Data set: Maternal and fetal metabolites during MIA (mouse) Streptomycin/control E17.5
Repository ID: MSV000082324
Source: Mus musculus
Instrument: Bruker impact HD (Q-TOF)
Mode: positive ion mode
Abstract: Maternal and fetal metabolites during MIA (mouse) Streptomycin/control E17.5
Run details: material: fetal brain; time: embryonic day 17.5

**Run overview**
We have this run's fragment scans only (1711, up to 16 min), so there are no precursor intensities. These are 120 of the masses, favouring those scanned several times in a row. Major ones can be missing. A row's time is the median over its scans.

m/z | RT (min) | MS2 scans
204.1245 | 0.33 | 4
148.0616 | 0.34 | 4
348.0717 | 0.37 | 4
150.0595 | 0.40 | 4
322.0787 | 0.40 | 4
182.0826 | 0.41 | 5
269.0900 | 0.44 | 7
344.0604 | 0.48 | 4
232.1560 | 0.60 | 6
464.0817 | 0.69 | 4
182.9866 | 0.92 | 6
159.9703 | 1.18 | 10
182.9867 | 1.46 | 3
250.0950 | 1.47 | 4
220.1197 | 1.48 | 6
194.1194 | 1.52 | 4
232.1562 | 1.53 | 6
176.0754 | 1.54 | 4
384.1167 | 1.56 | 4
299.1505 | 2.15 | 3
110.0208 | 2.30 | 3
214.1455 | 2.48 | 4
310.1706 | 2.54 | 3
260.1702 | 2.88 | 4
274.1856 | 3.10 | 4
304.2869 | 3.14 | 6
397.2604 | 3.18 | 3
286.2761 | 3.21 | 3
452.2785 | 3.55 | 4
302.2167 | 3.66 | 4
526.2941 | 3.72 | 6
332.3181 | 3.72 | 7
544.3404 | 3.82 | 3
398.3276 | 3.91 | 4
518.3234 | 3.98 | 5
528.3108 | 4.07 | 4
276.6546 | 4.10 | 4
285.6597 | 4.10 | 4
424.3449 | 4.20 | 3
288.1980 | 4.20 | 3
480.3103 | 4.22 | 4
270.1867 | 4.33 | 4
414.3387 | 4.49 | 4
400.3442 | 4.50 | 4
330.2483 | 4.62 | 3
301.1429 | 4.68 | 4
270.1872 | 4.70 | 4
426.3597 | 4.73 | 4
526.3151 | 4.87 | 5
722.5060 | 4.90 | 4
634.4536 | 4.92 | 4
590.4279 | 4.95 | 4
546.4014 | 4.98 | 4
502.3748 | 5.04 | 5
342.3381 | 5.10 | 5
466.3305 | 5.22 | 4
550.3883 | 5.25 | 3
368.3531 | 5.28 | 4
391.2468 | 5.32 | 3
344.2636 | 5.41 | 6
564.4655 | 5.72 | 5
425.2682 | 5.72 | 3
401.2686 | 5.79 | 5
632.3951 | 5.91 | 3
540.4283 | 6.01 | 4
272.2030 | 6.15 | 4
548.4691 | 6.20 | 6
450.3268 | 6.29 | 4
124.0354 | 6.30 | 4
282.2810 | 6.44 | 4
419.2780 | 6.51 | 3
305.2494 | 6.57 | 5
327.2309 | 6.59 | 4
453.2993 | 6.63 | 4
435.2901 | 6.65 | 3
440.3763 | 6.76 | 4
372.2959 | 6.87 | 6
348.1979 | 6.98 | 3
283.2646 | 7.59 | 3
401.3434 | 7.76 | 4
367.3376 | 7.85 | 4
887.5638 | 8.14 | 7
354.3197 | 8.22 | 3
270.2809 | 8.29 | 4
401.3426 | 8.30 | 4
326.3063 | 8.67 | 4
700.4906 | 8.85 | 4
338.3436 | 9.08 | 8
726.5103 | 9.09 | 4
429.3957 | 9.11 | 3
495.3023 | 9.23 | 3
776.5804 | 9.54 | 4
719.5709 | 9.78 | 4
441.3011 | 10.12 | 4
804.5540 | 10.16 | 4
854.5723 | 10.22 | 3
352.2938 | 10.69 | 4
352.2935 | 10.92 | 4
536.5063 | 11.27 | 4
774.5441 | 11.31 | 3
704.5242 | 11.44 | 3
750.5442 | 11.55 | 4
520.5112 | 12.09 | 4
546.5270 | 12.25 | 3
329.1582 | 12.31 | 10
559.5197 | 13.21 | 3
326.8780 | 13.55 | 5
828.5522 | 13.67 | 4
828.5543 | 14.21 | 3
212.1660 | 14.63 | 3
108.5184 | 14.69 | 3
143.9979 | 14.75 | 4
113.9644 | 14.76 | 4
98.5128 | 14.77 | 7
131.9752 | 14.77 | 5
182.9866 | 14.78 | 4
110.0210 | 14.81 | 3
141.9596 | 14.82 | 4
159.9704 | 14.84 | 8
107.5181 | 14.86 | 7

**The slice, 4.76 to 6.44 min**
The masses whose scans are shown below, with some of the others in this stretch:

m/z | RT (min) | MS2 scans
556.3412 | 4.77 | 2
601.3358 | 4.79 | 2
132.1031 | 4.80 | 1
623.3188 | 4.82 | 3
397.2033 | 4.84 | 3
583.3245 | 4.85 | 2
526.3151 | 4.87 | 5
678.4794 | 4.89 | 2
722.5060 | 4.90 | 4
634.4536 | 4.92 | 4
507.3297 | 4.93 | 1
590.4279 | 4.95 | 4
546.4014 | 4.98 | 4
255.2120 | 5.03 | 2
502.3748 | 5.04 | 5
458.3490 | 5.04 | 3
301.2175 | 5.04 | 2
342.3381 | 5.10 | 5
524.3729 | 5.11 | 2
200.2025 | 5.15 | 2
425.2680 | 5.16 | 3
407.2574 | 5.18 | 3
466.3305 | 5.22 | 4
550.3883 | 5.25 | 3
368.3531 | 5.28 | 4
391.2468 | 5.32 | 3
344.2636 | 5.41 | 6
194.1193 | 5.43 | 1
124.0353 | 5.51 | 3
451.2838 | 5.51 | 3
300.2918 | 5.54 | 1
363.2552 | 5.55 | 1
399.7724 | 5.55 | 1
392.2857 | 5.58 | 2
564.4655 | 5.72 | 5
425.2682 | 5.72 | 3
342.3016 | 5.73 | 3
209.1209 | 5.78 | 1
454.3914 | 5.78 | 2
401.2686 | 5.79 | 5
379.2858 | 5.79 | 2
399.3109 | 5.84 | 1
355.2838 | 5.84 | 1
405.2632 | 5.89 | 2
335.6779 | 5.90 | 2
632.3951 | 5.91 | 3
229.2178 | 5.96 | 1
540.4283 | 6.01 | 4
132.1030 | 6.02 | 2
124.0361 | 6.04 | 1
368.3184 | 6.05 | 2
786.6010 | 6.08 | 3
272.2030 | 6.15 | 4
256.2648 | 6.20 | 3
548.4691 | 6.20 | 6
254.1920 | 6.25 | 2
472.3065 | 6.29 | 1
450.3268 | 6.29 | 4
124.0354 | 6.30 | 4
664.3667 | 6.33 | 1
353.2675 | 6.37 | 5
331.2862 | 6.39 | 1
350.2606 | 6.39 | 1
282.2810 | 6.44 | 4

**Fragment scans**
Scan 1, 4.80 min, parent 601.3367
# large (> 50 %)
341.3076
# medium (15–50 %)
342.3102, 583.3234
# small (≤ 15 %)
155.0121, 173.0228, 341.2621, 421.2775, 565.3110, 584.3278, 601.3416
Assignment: Lipid LPI 18:0 (C27H53O12P, [M+H]+); chains and positions are not fixed.
Peak formulas, by exact mass:
m/z 155.0121 C3H8O5P+
m/z 341.3076 C21H41O3+
m/z 583.3234 C27H52O11P+ loss of H2O
m/z 601.3416 C27H54O12P+ (precursor)

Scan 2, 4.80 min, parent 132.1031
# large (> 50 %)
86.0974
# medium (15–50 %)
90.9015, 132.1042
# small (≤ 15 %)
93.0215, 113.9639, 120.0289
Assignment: C6H14NO2+; most likely C6H13NO2 as [M+H]+. No structure assigned. Likely class: Carboxylic acids and derivatives.
Peak formulas, by exact mass:
m/z 86.0974 C5H12N+ loss of CH2O2
Ranked candidates for C6H13NO2 [M+H]+:
Isoleucine, CCC(C)C(N)C(=O)O 0.17
Leucine, CC(C)CC(N)C(=O)O 0.04
not listed 0.79

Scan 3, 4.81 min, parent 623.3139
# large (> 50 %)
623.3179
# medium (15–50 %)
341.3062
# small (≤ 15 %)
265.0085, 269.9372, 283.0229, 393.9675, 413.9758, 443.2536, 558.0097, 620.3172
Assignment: Elutes with scan 1, and together they fit one molecule, C27H53O12P, as [M+H]+ there and [M+Na]+ here. That would make the ion C27H53NaO12P+.

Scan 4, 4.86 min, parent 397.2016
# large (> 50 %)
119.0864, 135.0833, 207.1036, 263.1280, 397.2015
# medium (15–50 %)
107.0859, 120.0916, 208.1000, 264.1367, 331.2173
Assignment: Ion formula probably C24H29O5+.

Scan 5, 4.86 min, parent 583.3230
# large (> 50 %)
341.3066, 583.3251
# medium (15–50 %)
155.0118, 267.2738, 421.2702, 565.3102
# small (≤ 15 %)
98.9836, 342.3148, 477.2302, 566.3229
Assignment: Comes out with scan 1, and the two masses fit one molecule, C27H53O12P, as [M+H]+ there and [M+H-H2O]+ here. Without that clue: Precursor loses C6H10O5 to 421.2702. No formula scored well. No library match.

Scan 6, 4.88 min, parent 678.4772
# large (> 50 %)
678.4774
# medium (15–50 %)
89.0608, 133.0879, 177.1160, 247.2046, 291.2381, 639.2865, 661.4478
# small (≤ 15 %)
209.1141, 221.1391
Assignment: Ion formula probably C35H68NO11+.

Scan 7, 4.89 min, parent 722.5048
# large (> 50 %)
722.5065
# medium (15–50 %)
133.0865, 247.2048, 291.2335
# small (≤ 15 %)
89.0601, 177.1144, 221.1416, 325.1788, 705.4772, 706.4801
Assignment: Ion formula probably C37H72NO12+. Likely class: Phenol ethers.
Peak formulas, by exact mass:
m/z 89.0601 C4H9O2+
m/z 133.0865 C6H13O3+
m/z 177.1144 C8H17O4+
m/z 291.2335 C19H31O2+
m/z 705.4772 C37H69O12+ loss of NH3
m/z 706.4801 C36H68NO12+ loss of CH4
m/z 722.5065 C37H72NO12+ (precursor)

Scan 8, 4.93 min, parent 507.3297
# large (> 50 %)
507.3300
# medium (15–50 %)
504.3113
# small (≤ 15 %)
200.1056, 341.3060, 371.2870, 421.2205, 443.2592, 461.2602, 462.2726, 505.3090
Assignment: Precursor loses C2H7N to 462.2726. No formula scored well. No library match.

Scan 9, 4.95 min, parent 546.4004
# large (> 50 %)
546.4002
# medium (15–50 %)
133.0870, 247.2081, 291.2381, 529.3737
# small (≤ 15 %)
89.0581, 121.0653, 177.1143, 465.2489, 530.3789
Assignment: C29H56NO8+; most likely C29H52O8 as [M+NH4]+. No structure assigned.
Peak formulas, by exact mass:
m/z 121.0653 C8H9O+
m/z 247.2081 C17H27O+
m/z 529.3737 C29H53O8+ loss of NH3
m/z 546.4002 C29H56NO8+ (precursor)
Ranked candidates for C29H52O8 [M+NH4]+:
CCCCCCC(C)(C)c1ccc(OCCOCCOCCOCCOCCOCCOCCO)cc1 0.21
CCCCCCCCCc1ccc(OCCOCCOCCOCCOCCOCCOCCO)cc1 0.12
not listed 0.67

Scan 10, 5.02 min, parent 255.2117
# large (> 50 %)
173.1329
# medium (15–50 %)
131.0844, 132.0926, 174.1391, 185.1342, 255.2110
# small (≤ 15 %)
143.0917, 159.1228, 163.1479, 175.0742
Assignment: Ion formula probably C19H27+.
Peak formulas, by exact mass:
m/z 163.1479 C12H19+ loss of C7H8
m/z 173.1329 C13H17+ loss of C6H10
m/z 185.1342 C14H17+ loss of C5H10
m/z 255.2110 C19H27+ (precursor)

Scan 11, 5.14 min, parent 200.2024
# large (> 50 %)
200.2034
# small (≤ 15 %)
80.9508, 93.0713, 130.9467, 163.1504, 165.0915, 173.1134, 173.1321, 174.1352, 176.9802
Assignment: Ion formula probably C12H26NO+. This scan alone may not settle the call.

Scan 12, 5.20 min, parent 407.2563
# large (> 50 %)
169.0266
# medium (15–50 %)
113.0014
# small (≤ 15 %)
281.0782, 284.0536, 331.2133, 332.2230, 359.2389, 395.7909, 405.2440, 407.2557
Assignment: Ion formula probably C20H40O6P+. This ion alone may not settle the call.
Peak formulas, by exact mass:
m/z 113.0014 CH6O4P+
m/z 169.0266 C4H10O5P+
m/z 359.2389 C19H36O4P+ loss of CH4O2
m/z 407.2557 C20H40O6P+ (precursor)

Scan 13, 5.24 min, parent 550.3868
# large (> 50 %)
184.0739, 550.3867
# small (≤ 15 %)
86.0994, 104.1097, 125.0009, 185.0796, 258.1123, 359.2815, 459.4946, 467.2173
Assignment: C28H57NO7P+; most likely C28H56NO7P as [M+H]+. No structure assigned. Likely class: Glycerophospholipids.
Peak formulas, by exact mass:
m/z 125.0009 C2H6O4P+
m/z 184.0739 C5H15NO4P+
m/z 550.3867 C28H57NO7P+ (precursor)

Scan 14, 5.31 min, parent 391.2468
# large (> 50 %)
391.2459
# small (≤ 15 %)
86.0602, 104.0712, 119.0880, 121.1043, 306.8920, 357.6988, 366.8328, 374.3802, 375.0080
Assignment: Small ions: 104.0712 C4H10NO2+, 86.0602 C4H8NO+. No formula scored well. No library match.

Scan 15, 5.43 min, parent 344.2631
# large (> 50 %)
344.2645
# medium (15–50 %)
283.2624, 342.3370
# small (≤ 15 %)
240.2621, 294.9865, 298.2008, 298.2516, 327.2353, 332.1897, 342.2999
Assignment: No formula scored well. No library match.

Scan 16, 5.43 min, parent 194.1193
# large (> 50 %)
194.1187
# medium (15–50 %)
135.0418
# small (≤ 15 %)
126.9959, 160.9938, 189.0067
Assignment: Ion formula probably C11H16NO2+. This scan alone may not settle the call.

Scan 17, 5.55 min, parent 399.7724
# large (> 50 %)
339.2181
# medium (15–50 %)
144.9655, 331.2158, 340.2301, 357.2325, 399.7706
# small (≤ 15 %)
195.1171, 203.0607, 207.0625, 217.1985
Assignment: No formula scored well. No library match.

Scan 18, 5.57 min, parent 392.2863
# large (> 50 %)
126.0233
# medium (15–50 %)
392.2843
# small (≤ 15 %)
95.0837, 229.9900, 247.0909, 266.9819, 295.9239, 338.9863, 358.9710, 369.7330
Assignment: [M+H]+ of C20H41NO4S; a weak lead is Tau-C18:0, CCCCCCCCCCCCCCCCCC(=O)NCCS(=O)(=O)O or something close to it. Likely class: Fatty Acyls.
Peak formulas, by exact mass:
m/z 126.0233 C2H8NO3S+
m/z 392.2843 C20H42NO4S+ (precursor)
Ranked candidates for C20H41NO4S [M+H]+:
Tau-C18:0, CCCCCCCCCCCCCCCCCC(=O)NCCS(=O)(=O)O 0.43
not listed 0.57

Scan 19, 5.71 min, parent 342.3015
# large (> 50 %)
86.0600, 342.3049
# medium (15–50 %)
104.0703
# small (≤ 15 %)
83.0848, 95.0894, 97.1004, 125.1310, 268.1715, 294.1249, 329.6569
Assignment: [M+H]+ of C20H39NO3; a weak lead is GABA-C16:0, CCCCCCCCCCCCCCCC(=O)NCCCC(=O)O or something close to it.
Peak formulas, by exact mass:
m/z 83.0848 C6H11+
m/z 86.0600 C4H8NO+
m/z 97.1004 C7H13+
m/z 104.0703 C4H10NO2+
m/z 342.3049 C20H40NO3+ (precursor)
Ranked candidates for C20H39NO3 [M+H]+:
GABA-C16:0, CCCCCCCCCCCCCCCC(=O)NCCCC(=O)O 0.22
not listed 0.78

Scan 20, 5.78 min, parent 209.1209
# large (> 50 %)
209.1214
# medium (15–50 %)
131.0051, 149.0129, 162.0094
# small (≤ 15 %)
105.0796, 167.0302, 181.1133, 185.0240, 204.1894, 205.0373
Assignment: No formula scored well. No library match.

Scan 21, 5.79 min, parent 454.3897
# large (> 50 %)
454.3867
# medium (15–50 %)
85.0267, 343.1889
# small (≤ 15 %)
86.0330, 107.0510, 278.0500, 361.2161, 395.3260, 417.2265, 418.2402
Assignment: Small ions: 107.0510 C7H7O+. No formula scored well. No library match.

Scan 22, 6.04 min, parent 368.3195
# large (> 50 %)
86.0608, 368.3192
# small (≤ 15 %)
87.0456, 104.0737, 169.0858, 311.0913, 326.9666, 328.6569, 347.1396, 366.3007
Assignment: Ion formula probably C22H42NO3+.
Peak formulas, by exact mass:
m/z 86.0608 C4H8NO+
m/z 87.0456 C4H7O2+
m/z 169.0858 C9H13O3+ loss of C13H29N
m/z 368.3192 C22H42NO3+ (precursor)

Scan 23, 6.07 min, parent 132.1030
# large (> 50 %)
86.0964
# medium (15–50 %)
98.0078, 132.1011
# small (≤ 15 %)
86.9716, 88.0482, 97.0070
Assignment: C6H14NO2+; most likely C6H13NO2 as [M+H]+. No structure assigned. Likely class: Carboxylic acids and derivatives.
Peak formulas, by exact mass:
m/z 86.0964 C5H12N+ loss of CH2O2
m/z 132.1011 C6H14NO2+ (precursor)
Ranked candidates for C6H13NO2 [M+H]+:
Leucine, CC(C)CC(N)C(=O)O 0.36
not listed 0.64

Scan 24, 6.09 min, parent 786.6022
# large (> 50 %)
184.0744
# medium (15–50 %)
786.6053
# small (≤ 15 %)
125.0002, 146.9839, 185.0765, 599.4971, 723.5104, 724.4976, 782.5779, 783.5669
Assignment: Composition C44H85NO8P+; not identified further.
Peak formulas, by exact mass:
m/z 146.9839 C4H4O4P+
m/z 184.0744 C5H15NO4P+
m/z 786.6053 C44H85NO8P+ (precursor)

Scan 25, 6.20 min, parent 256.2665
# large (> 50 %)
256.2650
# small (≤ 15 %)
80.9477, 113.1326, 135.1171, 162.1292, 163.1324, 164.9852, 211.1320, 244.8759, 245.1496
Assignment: Ion formula probably C16H34NO+. This scan alone may not settle the call.

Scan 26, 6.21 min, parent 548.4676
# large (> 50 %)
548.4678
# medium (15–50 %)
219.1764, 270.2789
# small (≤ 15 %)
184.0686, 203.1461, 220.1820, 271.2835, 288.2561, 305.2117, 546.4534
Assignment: Tentative formulas, best first: C34H62NO4+, score 0.67. Assuming C34H62NO4+: fragments: 305.2117 C19H29O3+, 288.2561 C16H34NO3+, 270.2789 C17H36NO+, 219.1764 C15H23O+. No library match.

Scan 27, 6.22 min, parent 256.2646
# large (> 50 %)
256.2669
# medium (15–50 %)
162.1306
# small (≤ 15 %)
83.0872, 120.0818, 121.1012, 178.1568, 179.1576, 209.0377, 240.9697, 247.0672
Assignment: Ion formula probably C16H34NO+.

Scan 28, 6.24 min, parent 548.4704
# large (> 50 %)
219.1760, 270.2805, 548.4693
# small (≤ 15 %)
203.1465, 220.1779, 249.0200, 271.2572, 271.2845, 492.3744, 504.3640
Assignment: Tentative formulas, best first: C34H62NO4+, score 0.58. Assuming C34H62NO4+: fragments: 270.2805 C17H36NO+, 219.1760 C15H23O+. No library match.

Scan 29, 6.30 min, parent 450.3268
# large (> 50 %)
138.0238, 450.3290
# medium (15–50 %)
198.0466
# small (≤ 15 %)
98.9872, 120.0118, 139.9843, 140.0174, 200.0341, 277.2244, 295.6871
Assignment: Tentative formulas, best first: C23H48NO5S+, score 0.37. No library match.

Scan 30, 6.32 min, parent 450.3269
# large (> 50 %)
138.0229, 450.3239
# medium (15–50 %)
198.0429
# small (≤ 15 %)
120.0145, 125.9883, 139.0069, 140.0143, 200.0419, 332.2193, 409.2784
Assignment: Ion formula probably C23H48NO5S+.
Peak formulas, by exact mass:
m/z 138.0229 C3H8NO3S+
m/z 139.0069 C3H7O4S+
m/z 198.0429 C5H12NO5S+
m/z 450.3239 C23H48NO5S+ (precursor)
Ranked candidates:
CCCCCCCCCCCCCCCCN(CC(O)CS(=O)(=O)O)C(=O)CCC as [M+H]+ 0.10
CCCCCCCCCCCCCCCC(=O)N(CCCC)CC(O)CS(=O)(=O)O as [M+H]+ 0.04
[carboxy(octadecoxysulfonyl)methyl]-trimethylazanium, CCCCCCCCCCCCCCCCCCOS(=O)(=O)C(C(=O)O)[N+](C)(C)C as [M]+ 0.04
not listed 0.82

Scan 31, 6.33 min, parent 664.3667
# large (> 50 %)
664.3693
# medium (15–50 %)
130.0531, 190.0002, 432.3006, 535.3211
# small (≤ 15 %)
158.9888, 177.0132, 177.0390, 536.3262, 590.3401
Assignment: No formula scored well. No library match.

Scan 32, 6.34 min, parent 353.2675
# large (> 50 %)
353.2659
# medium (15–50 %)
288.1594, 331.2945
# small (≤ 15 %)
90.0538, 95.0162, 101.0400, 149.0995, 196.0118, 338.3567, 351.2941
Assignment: Ion formula probably C19H38NaO4+. This ion alone may not settle the call.

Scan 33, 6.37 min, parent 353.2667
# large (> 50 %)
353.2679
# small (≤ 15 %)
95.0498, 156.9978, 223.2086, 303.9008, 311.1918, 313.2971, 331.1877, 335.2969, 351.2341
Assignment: Ion formula probably C19H38NaO4+. This ion alone may not settle the call.

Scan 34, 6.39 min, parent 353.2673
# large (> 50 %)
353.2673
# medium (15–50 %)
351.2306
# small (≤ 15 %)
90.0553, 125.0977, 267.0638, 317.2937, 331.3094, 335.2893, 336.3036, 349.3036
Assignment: Ion formula probably C19H38NaO4+. This ion alone may not settle the call.

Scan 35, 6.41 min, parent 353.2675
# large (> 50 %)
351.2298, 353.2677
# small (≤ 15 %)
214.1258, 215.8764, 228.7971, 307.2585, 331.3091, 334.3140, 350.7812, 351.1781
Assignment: Ion formula probably C19H38NaO4+. This ion alone may not settle the call.

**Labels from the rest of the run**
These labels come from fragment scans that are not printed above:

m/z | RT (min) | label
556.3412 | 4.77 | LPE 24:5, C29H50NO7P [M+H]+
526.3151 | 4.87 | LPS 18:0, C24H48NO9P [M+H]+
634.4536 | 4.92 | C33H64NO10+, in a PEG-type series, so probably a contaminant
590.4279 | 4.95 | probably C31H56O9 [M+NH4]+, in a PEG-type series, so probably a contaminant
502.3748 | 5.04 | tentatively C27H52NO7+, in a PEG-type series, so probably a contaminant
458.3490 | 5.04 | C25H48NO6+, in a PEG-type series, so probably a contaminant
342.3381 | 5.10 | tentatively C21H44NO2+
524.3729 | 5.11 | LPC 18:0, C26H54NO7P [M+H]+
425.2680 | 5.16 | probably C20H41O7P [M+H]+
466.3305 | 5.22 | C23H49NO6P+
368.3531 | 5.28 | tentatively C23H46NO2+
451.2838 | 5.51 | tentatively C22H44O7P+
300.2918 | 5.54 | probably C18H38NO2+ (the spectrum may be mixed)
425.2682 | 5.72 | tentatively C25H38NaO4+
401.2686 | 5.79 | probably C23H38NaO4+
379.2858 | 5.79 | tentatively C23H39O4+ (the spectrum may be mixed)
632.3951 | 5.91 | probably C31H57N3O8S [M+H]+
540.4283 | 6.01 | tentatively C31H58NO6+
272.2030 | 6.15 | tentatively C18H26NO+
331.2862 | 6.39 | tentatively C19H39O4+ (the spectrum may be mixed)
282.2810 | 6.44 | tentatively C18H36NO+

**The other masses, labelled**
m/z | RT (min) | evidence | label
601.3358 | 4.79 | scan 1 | LPI 18:0, C27H53O12P [M+H]+
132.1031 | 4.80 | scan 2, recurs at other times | probably C6H13NO2 [M+H]+ (perhaps background, or a peak's tail)
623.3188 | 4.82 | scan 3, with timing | probably [M+Na]+ of the molecule that gives 601.3358 (LPI 18:0)
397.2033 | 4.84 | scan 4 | tentatively C24H29O5+
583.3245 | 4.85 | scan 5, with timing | probably [M+H-H2O]+ of the molecule that gives 601.3358 (LPI 18:0)
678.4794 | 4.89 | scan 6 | tentatively C35H68NO11+, in a PEG-type series, so probably a contaminant
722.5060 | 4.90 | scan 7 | tentatively C37H72NO12+, in a PEG-type series, so probably a contaminant
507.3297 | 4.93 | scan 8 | unknown
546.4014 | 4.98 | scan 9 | probably C29H52O8 [M+NH4]+, in a PEG-type series, so probably a contaminant
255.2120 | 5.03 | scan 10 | tentatively C19H27+
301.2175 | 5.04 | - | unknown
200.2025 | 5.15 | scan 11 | tentatively C12H26NO+
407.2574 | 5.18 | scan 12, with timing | probably [M+H-H2O]+ of the molecule that gives 425.2680 (C20H41O7P)
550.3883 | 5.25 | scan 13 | probably C28H56NO7P [M+H]+
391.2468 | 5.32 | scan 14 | unknown
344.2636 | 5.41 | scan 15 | unknown
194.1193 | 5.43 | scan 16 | tentatively C11H16NO2+
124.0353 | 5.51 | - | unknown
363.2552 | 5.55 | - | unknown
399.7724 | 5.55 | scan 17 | unknown
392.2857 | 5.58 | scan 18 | tentatively Tau-C18:0 or an isomer, C20H41NO4S [M+H]+
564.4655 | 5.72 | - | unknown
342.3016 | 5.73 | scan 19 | tentatively GABA-C16:0 or an isomer, C20H39NO3 [M+H]+
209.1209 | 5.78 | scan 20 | unknown
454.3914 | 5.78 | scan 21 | unknown
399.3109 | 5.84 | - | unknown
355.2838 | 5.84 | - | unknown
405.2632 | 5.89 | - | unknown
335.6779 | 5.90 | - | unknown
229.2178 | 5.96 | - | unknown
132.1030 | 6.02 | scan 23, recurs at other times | probably C6H13NO2 [M+H]+ (perhaps background, or a peak's tail)
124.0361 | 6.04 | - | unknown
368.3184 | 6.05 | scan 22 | tentatively C22H42NO3+
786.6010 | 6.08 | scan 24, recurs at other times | C44H85NO8P+ (perhaps background, or a peak's tail)
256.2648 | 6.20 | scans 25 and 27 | tentatively C16H34NO+
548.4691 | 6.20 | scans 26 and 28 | unknown
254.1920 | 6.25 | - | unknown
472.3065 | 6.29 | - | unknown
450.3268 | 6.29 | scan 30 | tentatively C23H48NO5S+
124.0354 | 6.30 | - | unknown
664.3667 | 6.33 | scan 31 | unknown
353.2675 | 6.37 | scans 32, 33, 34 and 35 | tentatively C19H38NaO4+
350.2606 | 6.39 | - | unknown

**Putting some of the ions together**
- At 4.79 min, 3 masses probably come from one molecule, LPI 18:0 (C27H53O12P): 601.3358 [M+H]+, 623.3188 [M+Na]+ and 583.3245 [M+H-H2O]+.
- At 5.16 min, 2 masses probably come from one molecule, C20H41O7P: 425.2680 [M+H]+ and 407.2574 [M+H-H2O]+.